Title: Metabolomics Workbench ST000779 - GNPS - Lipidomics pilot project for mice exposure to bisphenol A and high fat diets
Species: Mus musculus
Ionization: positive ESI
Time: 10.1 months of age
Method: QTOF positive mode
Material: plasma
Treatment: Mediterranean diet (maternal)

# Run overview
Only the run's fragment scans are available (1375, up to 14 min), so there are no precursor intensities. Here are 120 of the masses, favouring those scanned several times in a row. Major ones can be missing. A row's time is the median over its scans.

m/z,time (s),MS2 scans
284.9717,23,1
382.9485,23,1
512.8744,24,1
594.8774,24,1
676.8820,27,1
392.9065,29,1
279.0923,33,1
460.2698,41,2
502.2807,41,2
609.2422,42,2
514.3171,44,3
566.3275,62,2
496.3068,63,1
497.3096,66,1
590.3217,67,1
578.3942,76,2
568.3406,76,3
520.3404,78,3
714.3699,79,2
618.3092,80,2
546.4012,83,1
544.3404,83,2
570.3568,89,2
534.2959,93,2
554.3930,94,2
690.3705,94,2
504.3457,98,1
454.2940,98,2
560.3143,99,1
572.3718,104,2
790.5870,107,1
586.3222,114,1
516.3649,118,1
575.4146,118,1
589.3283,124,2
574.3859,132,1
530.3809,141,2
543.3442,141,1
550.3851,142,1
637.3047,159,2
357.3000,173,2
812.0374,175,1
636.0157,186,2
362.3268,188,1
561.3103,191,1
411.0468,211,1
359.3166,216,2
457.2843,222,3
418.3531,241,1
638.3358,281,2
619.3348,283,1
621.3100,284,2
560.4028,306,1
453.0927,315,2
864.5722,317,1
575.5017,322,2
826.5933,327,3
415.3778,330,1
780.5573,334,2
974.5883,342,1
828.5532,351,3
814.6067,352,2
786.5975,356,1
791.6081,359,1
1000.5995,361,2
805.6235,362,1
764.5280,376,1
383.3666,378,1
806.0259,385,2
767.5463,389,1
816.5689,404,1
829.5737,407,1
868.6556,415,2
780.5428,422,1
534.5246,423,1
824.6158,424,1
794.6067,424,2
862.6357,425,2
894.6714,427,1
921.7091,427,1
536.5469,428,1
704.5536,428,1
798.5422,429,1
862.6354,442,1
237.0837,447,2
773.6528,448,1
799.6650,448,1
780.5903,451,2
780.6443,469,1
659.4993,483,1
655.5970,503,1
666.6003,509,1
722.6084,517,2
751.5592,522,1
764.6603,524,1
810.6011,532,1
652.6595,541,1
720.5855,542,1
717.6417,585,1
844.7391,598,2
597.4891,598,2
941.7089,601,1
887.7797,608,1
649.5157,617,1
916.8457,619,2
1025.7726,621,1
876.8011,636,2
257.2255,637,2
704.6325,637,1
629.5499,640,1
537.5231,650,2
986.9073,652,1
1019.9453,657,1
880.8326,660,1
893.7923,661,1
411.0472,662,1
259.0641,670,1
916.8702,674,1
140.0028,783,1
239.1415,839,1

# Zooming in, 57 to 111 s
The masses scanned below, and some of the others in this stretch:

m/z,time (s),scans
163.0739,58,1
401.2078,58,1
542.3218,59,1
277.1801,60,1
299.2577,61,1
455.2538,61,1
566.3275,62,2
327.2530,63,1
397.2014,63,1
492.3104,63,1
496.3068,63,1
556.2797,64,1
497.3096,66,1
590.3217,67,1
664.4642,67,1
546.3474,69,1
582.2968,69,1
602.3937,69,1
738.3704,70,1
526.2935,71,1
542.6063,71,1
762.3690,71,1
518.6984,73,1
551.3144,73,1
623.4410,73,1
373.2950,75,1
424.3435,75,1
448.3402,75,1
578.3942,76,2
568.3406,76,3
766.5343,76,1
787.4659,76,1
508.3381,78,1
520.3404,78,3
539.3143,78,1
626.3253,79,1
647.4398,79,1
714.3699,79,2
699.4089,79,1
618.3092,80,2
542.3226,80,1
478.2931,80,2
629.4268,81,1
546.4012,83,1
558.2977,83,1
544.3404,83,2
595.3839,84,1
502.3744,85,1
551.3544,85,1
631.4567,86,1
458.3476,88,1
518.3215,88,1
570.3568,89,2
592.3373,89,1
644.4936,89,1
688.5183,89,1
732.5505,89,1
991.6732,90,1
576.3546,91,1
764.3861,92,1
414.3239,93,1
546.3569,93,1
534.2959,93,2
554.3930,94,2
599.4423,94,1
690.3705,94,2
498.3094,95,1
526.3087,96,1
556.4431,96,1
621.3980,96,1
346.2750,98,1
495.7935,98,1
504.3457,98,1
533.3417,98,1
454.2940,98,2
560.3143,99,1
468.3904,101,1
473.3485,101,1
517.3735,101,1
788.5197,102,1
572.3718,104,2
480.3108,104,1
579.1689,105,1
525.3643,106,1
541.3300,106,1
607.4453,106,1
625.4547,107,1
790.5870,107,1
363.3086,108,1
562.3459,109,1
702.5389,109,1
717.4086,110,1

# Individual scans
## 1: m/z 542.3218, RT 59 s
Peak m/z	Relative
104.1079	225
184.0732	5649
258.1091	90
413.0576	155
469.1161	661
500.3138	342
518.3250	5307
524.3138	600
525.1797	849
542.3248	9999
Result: Fragments are those of a lysophosphatidylcholine. Mass fits LPC 20:5, C28H48NO7P, as [M+H]+. Double-bond position and branching are not determined.
Peaks:
542.3248 C28H49NO7P+ (precursor)
524.3138 C28H47NO6P+ (loss of H2O)
500.3138 C26H47NO6P+ (loss of C2H2O)
184.0732 C5H15NO4P+

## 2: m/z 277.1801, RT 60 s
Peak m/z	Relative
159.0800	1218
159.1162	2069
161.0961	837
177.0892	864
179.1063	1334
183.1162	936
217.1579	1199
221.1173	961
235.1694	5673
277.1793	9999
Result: Ion formula C17H25O3+; adduct and structure open. Confidence 0.99.
Peaks:
277.1793 C17H25O3+ (precursor)
235.1694 C15H23O2+ (loss of C2H2O)
221.1173 C13H17O3+ (loss of C4H8)
217.1579 C15H21O+ (loss of C2H4O2)
183.1162 C14H15+
179.1063 C11H15O2+ (loss of C6H10O)
161.0961 C11H13O+
159.1162 C12H15+
159.0800 C11H11O+

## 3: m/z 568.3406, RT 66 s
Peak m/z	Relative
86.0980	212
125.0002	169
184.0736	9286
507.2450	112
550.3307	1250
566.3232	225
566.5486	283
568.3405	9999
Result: Ion formula C30H51NO7P+; adduct and structure open. Confidence 0.99. Class: Glycerophospholipids.
Peaks:
568.3405 C30H51NO7P+ (precursor)
550.3307 C30H49NO6P+ (loss of H2O)
184.0736 C5H15NO4P+

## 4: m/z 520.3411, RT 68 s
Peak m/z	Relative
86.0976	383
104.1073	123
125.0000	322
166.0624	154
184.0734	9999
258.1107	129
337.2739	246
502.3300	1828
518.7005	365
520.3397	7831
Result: Lipid LPC 18:2 (C26H50NO7P, [M+H]+), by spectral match. The chain is known only by its carbons and double bonds. Class: lysophosphatidylcholine.
Peaks:
520.3397 C26H51NO7P+ (precursor)
502.3300 C26H49NO6P+ (loss of H2O)
184.0734 C5H15NO4P+
166.0624 C5H13NO3P+
125.0000 C2H6O4P+
104.1073 C5H14NO+
86.0976 C5H12N+

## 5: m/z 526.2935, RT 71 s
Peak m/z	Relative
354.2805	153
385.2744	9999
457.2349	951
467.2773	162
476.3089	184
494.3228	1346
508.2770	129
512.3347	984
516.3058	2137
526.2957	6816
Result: Fragments are those of a lysophosphatidylethanolamine. Mass fits LPE 22:6, C27H44NO7P, as [M+H]+. The chain is known only by its carbons and double bonds.
Peaks:
526.2957 C27H45NO7P+ (precursor)
457.2349 C23H38O7P+ (loss of C4H7N)
385.2744 C25H37O3+

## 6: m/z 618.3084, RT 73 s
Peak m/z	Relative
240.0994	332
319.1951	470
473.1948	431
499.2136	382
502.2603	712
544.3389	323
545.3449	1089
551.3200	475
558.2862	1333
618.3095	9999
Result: Neutral losses: C2H4O2 to 558.2862.

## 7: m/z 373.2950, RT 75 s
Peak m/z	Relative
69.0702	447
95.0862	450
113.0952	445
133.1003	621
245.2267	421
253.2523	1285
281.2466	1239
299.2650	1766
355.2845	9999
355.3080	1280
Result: Ion formula C21H41O5+; adduct and structure open. Confidence 0.94.
Peaks:
355.2845 C21H39O4+ (loss of H2O)
281.2466 C18H33O2+ (loss of C3H8O3)
253.2523 C17H33O+
245.2267 C18H29+
95.0862 C7H11+
69.0702 C5H9+

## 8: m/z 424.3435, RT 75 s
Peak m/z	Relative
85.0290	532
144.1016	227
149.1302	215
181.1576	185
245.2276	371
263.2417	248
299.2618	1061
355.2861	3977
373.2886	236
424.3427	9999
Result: Candidate ion formulas, none certain: C25H46NO4+, score 0.57. Assuming C25H46NO4+: assigned product ions: 355.2861 C21H39O4+, 245.2276 C18H29+, 144.1016 C7H14NO2+, 85.0290 C4H5O2+.

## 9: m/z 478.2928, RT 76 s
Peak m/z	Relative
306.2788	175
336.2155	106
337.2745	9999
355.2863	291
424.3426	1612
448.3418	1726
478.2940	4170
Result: Fragments are those of a lysophosphatidylethanolamine. Mass fits LPE 18:2, C23H44NO7P, as [M+H]+.
Peaks:
478.2940 C23H45NO7P+ (precursor)
337.2745 C21H37O3+

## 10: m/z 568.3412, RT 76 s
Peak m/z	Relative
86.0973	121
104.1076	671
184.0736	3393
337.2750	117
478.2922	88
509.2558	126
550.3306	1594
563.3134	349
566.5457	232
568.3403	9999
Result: [M+H]+ of LPC 22:6, C30H50NO7P (rule-based lipid annotation).
Peaks:
568.3403 C30H51NO7P+ (precursor)
550.3306 C30H49NO6P+ (loss of H2O)
184.0736 C5H15NO4P+
104.1076 C5H14NO+

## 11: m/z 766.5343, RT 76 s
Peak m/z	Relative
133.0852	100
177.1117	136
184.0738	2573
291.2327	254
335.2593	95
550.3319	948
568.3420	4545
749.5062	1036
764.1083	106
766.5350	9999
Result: The ion is best explained as C43H77NO8P+.
Peaks:
766.5350 C43H77NO8P+ (precursor)
568.3420 C30H51NO7P+
550.3319 C30H49NO6P+
291.2327 C19H31O2+
184.0738 C5H15NO4P+

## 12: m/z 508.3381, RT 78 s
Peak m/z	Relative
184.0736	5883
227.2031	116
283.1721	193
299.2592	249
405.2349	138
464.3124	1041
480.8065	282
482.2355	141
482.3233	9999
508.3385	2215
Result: A weak lead: LPC 17:1, C25H50NO7P, [M+H]+. Confidence 0.61.
Peaks:
508.3385 C25H51NO7P+ (precursor)
482.3233 C23H49NO7P+ (loss of C2H2)
464.3124 C23H47NO6P+ (loss of C2H4O)
184.0736 C5H15NO4P+

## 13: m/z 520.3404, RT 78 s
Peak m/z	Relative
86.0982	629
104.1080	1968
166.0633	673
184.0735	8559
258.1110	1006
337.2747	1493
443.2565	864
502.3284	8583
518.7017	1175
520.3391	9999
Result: [M+H]+ of LPC 18:2, C26H50NO7P (rule-based lipid annotation).
Peaks:
520.3391 C26H51NO7P+ (precursor)
502.3284 C26H49NO6P+ (loss of H2O)
443.2565 C23H40O6P+
337.2747 C21H37O3+
258.1110 C8H21NO6P+
184.0735 C5H15NO4P+
166.0633 C5H13NO3P+
104.1080 C5H14NO+

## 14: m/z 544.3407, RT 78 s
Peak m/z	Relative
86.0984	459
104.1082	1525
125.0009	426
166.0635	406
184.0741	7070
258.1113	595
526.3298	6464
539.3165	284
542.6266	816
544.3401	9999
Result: Level 3: LPC 20:4 | C28H50NO7P | [M+H]+. Double-bond position and branching are not determined.
Peaks:
544.3401 C28H51NO7P+ (precursor)
526.3298 C28H49NO6P+ (loss of H2O)
184.0741 C5H15NO4P+
166.0635 C5H13NO3P+
125.0009 C2H6O4P+
104.1082 C5H14NO+

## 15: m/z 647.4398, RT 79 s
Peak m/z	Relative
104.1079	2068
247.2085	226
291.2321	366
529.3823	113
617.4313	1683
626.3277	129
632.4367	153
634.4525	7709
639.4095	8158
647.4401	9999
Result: Neutral losses: CH2O to 617.4313. Small ions: 104.1079 C5H14NO+. Possible markers: 104.1079 (choline).

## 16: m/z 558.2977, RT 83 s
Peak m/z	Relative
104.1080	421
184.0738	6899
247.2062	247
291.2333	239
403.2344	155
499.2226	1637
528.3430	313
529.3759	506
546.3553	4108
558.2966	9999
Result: Neutral losses: C3H9N to 499.2226. Small ions: 104.1080 C5H14NO+.

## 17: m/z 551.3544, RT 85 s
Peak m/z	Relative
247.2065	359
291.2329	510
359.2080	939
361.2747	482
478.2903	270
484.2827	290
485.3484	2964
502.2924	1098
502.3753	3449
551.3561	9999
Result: Ion formula probably C29H52NaO8+. This ion alone may not settle the call. Confidence 0.72.
Peaks:
551.3561 C29H52NaO8+ (precursor)
361.2747 C23H37O3+
359.2080 C18H31O7+
291.2329 C19H31O2+
247.2065 C17H27O+

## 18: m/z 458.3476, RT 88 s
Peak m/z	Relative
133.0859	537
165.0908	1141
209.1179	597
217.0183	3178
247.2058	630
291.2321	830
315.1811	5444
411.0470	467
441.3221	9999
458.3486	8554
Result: C25H48NO6+; most likely C25H44O6 as [M+NH4]+. No structure assigned. Confidence 0.98. Class: Benzene and substituted derivatives.
Structure candidates for C25H44O6 [M+NH4]+, most likely first:
CCCCCCC(C)(C)c1ccc(OCCOCCOCCOCCOCCO)cc1: 0.50
CCCCCCCCCc1ccc(OCCOCCOCCOCCOCCO)cc1: 0.06
CCC(C)CCC(CC)c1ccc(OCCOCCOCCOCCOCCO)cc1: 0.04
CCCCCC(C)(CC)c1ccc(OCCOCCOCCOCCOCCO)cc1: 0.04
something else: 0.36
Peaks:
458.3486 C25H48NO6+ (precursor)
441.3221 C25H45O6+ (loss of NH3)
315.1811 C16H27O6+
247.2058 C17H27O+
209.1179 C12H17O3+
165.0908 C10H13O2+

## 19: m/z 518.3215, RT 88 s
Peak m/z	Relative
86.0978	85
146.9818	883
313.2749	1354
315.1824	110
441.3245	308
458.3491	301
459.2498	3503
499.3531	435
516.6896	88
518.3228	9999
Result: A weak lead: LPC 16:0, C24H50NO7P, [M+Na]+. Confidence 0.62.
Peaks:
518.3228 C24H50NNaO7P+ (precursor)
459.2498 C21H41NaO7P+ (loss of C3H9N)
313.2749 C19H37O3+
146.9818 C2H5NaO4P+

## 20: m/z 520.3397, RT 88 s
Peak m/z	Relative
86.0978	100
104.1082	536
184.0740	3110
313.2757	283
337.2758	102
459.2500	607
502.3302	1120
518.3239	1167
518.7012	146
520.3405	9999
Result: Lipid: LPC 18:2 (C26H50NO7P, [M+H]+).
Peaks:
520.3405 C26H51NO7P+ (precursor)
502.3302 C26H49NO6P+ (loss of H2O)
313.2757 C19H37O3+
184.0740 C5H15NO4P+
104.1082 C5H14NO+

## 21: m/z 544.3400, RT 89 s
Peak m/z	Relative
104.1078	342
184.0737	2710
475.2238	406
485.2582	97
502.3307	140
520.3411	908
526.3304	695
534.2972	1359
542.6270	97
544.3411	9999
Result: Lipid: LPC 20:4 (C28H50NO7P, [M+H]+).
Peaks:
544.3411 C28H51NO7P+ (precursor)
526.3304 C28H49NO6P+ (loss of H2O)
502.3307 C26H49NO6P+ (loss of C2H2O)
184.0737 C5H15NO4P+
104.1078 C5H14NO+

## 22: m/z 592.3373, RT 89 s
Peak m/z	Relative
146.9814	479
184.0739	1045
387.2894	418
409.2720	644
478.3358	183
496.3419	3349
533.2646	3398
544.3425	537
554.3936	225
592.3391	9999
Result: C30H52NNaO7P+; most likely C30H52NO7P as [M+Na]+. No structure assigned. Confidence 0.77. Class: Glycerophospholipids.
Peaks:
592.3391 C30H52NNaO7P+ (precursor)
544.3425 C28H51NO7P+ (loss of C2HNa)
533.2646 C27H43NaO7P+ (loss of C3H9N)
146.9814 C2H5NaO4P+

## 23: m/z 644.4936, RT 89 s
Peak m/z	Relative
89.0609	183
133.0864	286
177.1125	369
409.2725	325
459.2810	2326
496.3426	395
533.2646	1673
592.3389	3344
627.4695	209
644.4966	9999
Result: Ion formula probably C32H70NO11+. A better scan would help confirm this.

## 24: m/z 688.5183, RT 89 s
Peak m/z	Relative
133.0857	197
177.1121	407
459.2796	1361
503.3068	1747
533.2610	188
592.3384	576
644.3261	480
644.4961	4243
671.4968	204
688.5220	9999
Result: Ion formula probably C34H74NO12+. A better scan would help confirm this.

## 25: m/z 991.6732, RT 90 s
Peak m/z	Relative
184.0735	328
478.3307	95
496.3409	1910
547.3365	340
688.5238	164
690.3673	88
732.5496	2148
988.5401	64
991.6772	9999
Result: Comes out with scan 19, and together they fit one molecule, C24H50NO7P, as [M+Na]+ there and [2M+H]+ here. A weak lead: LPC 16:0, C24H50NO7P, [2M+H]+. This ion alone may not settle the call. Confidence 0.65.
Peaks:
991.6772 C48H101N2O14P2+ (precursor)
184.0735 C5H15NO4P+

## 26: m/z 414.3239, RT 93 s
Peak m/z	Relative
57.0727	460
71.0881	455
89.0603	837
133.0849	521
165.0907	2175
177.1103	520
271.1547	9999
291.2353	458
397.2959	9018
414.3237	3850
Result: C23H44NO5+; most likely C23H40O5 as [M+NH4]+. No structure assigned. Confidence 0.99.
Structure candidates for C23H40O5 [M+NH4]+, most likely first:
CCCCCCC(C)(C)c1ccc(OCCOCCOCCOCCO)cc1: 0.43
nonoxynol 4, CCCCCCCCCc1ccc(OCCOCCOCCOCCO)cc1: 0.14
CCCCCC(C)(CC)c1ccc(OCCOCCOCCOCCO)cc1: 0.03
something else: 0.40
Peaks:
414.3237 C23H44NO5+ (precursor)
397.2959 C23H41O5+ (loss of NH3)
271.1547 C14H23O5+
165.0907 C10H13O2+

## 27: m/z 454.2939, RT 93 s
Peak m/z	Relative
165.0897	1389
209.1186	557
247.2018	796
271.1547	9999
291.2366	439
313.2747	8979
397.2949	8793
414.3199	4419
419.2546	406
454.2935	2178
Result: LPE 16:0, C21H44NO7P, [M+H]+; lysophosphatidylethanolamine by its class-specific fragments. The spectrum gives chain length, not branching or attachment site.
Peaks:
454.2935 C21H45NO7P+ (precursor)
419.2546 C21H40O6P+ (loss of H2O + NH3)
313.2747 C19H37O3+
209.1186 C12H17O3+

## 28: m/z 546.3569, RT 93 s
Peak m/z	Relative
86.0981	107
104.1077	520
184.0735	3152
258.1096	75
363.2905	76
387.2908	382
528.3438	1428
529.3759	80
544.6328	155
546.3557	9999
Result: Lipid: LPC 20:3 (C28H52NO7P, [M+H]+).
Peaks:
546.3557 C28H53NO7P+ (precursor)
528.3438 C28H51NO6P+ (loss of H2O)
387.2908 C25H39O3+
184.0735 C5H15NO4P+
104.1077 C5H14NO+

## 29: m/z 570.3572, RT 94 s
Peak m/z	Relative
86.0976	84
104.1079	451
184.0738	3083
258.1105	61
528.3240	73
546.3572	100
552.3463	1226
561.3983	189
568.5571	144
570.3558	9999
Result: Elutes with scan 22, and the two masses fit one molecule, C30H52NO7P, as [M+Na]+ there and [M+H]+ here. Lipid: LPC 22:5 (C30H52NO7P, [M+H]+). Double-bond position and branching are not determined.
Peaks:
570.3558 C30H53NO7P+ (precursor)
552.3463 C30H51NO6P+ (loss of H2O)
184.0738 C5H15NO4P+
104.1079 C5H14NO+

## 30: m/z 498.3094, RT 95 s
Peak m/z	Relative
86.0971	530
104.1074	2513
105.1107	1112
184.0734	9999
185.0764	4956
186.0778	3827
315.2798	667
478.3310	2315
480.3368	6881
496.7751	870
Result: Small ions: 104.1074 C5H14NO+, 86.0971 C5H12N+. Possible markers: 104.1074 (choline).

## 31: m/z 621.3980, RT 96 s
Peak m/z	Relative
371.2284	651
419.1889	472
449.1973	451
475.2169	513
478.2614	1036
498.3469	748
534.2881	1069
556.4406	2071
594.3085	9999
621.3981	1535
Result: Ion formula probably C30H62KO10+. This ion alone may not settle the call. Some main peaks are unassigned, so the spectrum may be mixed.

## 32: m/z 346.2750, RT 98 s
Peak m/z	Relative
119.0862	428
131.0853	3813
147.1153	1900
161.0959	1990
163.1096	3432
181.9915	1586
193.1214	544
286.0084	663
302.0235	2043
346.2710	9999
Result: Small ions: 131.0853 C10H11+, 119.0862 C9H11+.

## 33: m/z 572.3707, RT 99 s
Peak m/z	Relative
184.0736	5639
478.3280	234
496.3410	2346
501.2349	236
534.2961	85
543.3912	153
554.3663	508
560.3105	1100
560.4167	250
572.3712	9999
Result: C30H55NO7P+; most likely C30H54NO7P as [M+H]+. No structure assigned. Confidence 0.91.
Peaks:
572.3712 C30H55NO7P+ (precursor)
496.3410 C24H51NO7P+ (loss of C6H4)
478.3280 C24H49NO6P+ (loss of C6H6O)
184.0736 C5H15NO4P+

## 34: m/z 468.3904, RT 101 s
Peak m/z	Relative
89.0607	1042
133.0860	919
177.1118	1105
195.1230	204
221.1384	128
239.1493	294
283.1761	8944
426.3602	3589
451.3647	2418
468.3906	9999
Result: C24H54NO7+; most likely C24H50O7 as [M+NH4]+. No structure assigned. Confidence 0.96. Class: Organooxygen compounds.
Structure candidates for C24H50O7 [M+NH4]+, most likely first:
Hexaethylene glycol monododecyl ether, CCCCCCCCCCCCOCCOCCOCCOCCOCCOCCO: 0.45
CCCCCCCCCCC(C)OCCOCCOCCOCCOCCOCCO (in silico): 0.04
CCCCCCCC(CCCC)OCCOCCOCCOCCOCCOCCO: 0.03
something else: 0.48
Peaks:
468.3906 C24H54NO7+ (precursor)
451.3647 C24H51O7+ (loss of NH3)
283.1761 C12H27O7+

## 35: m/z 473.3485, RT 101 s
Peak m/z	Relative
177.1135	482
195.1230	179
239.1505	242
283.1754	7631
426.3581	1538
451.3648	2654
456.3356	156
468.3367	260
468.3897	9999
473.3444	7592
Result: Elutes with scan 34, and the two masses fit one molecule, C24H50O7, as [M+NH4]+ there and [M+Na]+ here. The ion is then C24H50NaO7+.

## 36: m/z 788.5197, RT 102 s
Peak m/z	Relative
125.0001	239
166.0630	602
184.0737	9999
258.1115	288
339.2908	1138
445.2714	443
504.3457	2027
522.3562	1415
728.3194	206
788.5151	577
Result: The ion is best explained as C45H75NO8P+.
Peaks:
788.5151 C45H75NO8P+ (precursor)
445.2714 C23H42O6P+
339.2908 C21H39O3+
184.0737 C5H15NO4P+
166.0630 C5H13NO3P+

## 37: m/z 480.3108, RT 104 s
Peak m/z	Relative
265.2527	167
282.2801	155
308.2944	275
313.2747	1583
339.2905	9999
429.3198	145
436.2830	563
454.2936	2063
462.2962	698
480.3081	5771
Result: Fragments are those of a lysophosphatidylethanolamine. Mass fits LPE 18:1, C23H46NO7P, as [M+H]+. The chain is known only by its carbons and double bonds.
Peaks:
480.3081 C23H47NO7P+ (precursor)
462.2962 C23H45NO6P+ (loss of H2O)
454.2936 C21H45NO7P+ (loss of C2H2)
436.2830 C21H43NO6P+ (loss of C2H4O)
339.2905 C21H39O3+
313.2747 C19H37O3+

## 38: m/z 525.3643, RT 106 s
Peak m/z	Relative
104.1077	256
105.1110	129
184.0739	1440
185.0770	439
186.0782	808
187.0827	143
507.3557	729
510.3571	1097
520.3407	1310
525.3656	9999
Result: Neutral losses: H2O to 507.3557. Small ions: 104.1077 C5H14NO+. Possible markers: 104.1077 (choline).

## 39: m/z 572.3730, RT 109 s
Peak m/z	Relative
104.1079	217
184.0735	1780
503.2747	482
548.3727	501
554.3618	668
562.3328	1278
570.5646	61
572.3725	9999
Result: [M+H]+ of LPC 22:4, C30H54NO7P (rule-based lipid annotation).
Peaks:
572.3725 C30H55NO7P+ (precursor)
554.3618 C30H53NO6P+ (loss of H2O)
184.0735 C5H15NO4P+
104.1079 C5H14NO+

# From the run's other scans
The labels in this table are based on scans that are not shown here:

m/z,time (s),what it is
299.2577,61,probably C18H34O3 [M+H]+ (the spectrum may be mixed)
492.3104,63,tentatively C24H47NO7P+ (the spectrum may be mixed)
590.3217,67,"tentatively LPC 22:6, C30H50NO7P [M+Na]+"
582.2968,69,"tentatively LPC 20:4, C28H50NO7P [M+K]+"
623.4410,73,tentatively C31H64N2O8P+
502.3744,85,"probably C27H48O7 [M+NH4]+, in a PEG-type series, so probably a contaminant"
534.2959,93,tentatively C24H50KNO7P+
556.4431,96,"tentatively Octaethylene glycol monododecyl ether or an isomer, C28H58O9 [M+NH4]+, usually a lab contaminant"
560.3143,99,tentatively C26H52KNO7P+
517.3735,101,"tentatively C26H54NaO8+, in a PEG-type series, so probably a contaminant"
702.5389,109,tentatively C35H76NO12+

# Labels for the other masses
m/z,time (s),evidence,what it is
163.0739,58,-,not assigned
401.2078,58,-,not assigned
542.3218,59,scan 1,"LPC 20:5, C28H48NO7P [M+H]+"
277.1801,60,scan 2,C17H25O3+
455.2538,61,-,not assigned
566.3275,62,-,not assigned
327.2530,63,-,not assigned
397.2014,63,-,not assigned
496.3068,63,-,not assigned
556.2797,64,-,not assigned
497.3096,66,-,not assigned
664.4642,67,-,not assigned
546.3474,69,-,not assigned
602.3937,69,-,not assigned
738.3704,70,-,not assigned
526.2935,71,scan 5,"LPE 22:6, C27H44NO7P [M+H]+"
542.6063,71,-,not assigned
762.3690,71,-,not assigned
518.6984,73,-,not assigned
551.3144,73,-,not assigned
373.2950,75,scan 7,C21H41O5+
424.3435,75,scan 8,not assigned
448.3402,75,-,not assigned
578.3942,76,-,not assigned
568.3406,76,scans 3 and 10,"LPC 22:6, C30H50NO7P [M+H]+"
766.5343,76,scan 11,C43H77NO8P+
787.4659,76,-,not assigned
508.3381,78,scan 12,"tentatively LPC 17:1, C25H50NO7P [M+H]+, often an added standard"
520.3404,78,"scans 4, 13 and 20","putatively LPC 18:2, C26H50NO7P [M+H]+"
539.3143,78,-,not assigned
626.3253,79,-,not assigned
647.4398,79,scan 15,not assigned
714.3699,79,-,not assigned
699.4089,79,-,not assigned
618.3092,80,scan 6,not assigned
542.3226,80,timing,probably [M+Na]+ of the molecule that gives 520.3404 (putatively LPC 18:2)
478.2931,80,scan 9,"LPE 18:2, C23H44NO7P [M+H]+"
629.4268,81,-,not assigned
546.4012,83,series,"probably an ethoxylated polymer, in a series 44.026 Da apart in neutral mass"
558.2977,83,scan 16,not assigned
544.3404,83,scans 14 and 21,"LPC 20:4, C28H50NO7P [M+H]+"
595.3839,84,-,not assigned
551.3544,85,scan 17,tentatively C29H52NaO8+
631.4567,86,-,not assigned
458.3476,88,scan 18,"probably C25H44O6 [M+NH4]+, in a PEG-type series, so probably a contaminant"
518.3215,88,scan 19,"tentatively LPC 16:0, C24H50NO7P [M+Na]+"
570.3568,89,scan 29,"LPC 22:5, C30H52NO7P [M+H]+"
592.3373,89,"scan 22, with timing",probably [M+Na]+ of the molecule that gives 570.3568 (LPC 22:5)
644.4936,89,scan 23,tentatively C32H70NO11+
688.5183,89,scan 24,tentatively C34H74NO12+
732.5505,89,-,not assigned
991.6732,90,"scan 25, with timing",probably [2M+H]+ of the molecule that gives 518.3215 (tentatively LPC 16:0)
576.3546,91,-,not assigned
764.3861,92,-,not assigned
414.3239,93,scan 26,"probably C23H40O5 [M+NH4]+, in a PEG-type series, so probably a contaminant"
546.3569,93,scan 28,"LPC 20:3, C28H52NO7P [M+H]+"
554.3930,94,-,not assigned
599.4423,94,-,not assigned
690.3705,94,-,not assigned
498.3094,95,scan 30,not assigned
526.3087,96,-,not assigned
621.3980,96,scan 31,tentatively C30H62KO10+ (the spectrum may be mixed)
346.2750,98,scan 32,not assigned
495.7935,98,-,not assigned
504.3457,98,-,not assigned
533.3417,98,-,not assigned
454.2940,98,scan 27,"LPE 16:0, C21H44NO7P [M+H]+"
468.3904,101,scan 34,"probably C24H50O7 [M+NH4]+, in a PEG-type series, so probably a contaminant"
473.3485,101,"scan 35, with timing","probably [M+Na]+ of the molecule that gives 468.3904 (C24H50O7), in a PEG-type series, so probably a contaminant"
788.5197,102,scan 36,C45H75NO8P+
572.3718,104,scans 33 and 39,"LPC 22:4, C30H54NO7P [M+H]+"
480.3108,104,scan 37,"LPE 18:1, C23H46NO7P [M+H]+"
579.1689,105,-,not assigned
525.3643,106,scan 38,not assigned
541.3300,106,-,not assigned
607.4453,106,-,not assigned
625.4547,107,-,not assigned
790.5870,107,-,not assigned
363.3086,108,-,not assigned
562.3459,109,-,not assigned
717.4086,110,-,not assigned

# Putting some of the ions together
- At 78 s, 2 masses probably come from one molecule, putatively LPC 18:2 (C26H50NO7P): 520.3404 [M+H]+ and 542.3226 [M+Na]+.
- At 88 s, 2 masses probably come from one molecule, tentatively LPC 16:0 (C24H50NO7P): 518.3215 [M+Na]+ and 991.6732 [2M+H]+.
- At 89 s, 2 masses probably come from one molecule, LPC 22:5 (C30H52NO7P): 570.3568 [M+H]+ and 592.3373 [M+Na]+.
- At 101 s, 2 masses probably come from one molecule, C24H50O7, in a PEG-type series, so probably a contaminant: 468.3904 [M+NH4]+ and 473.3485 [M+Na]+.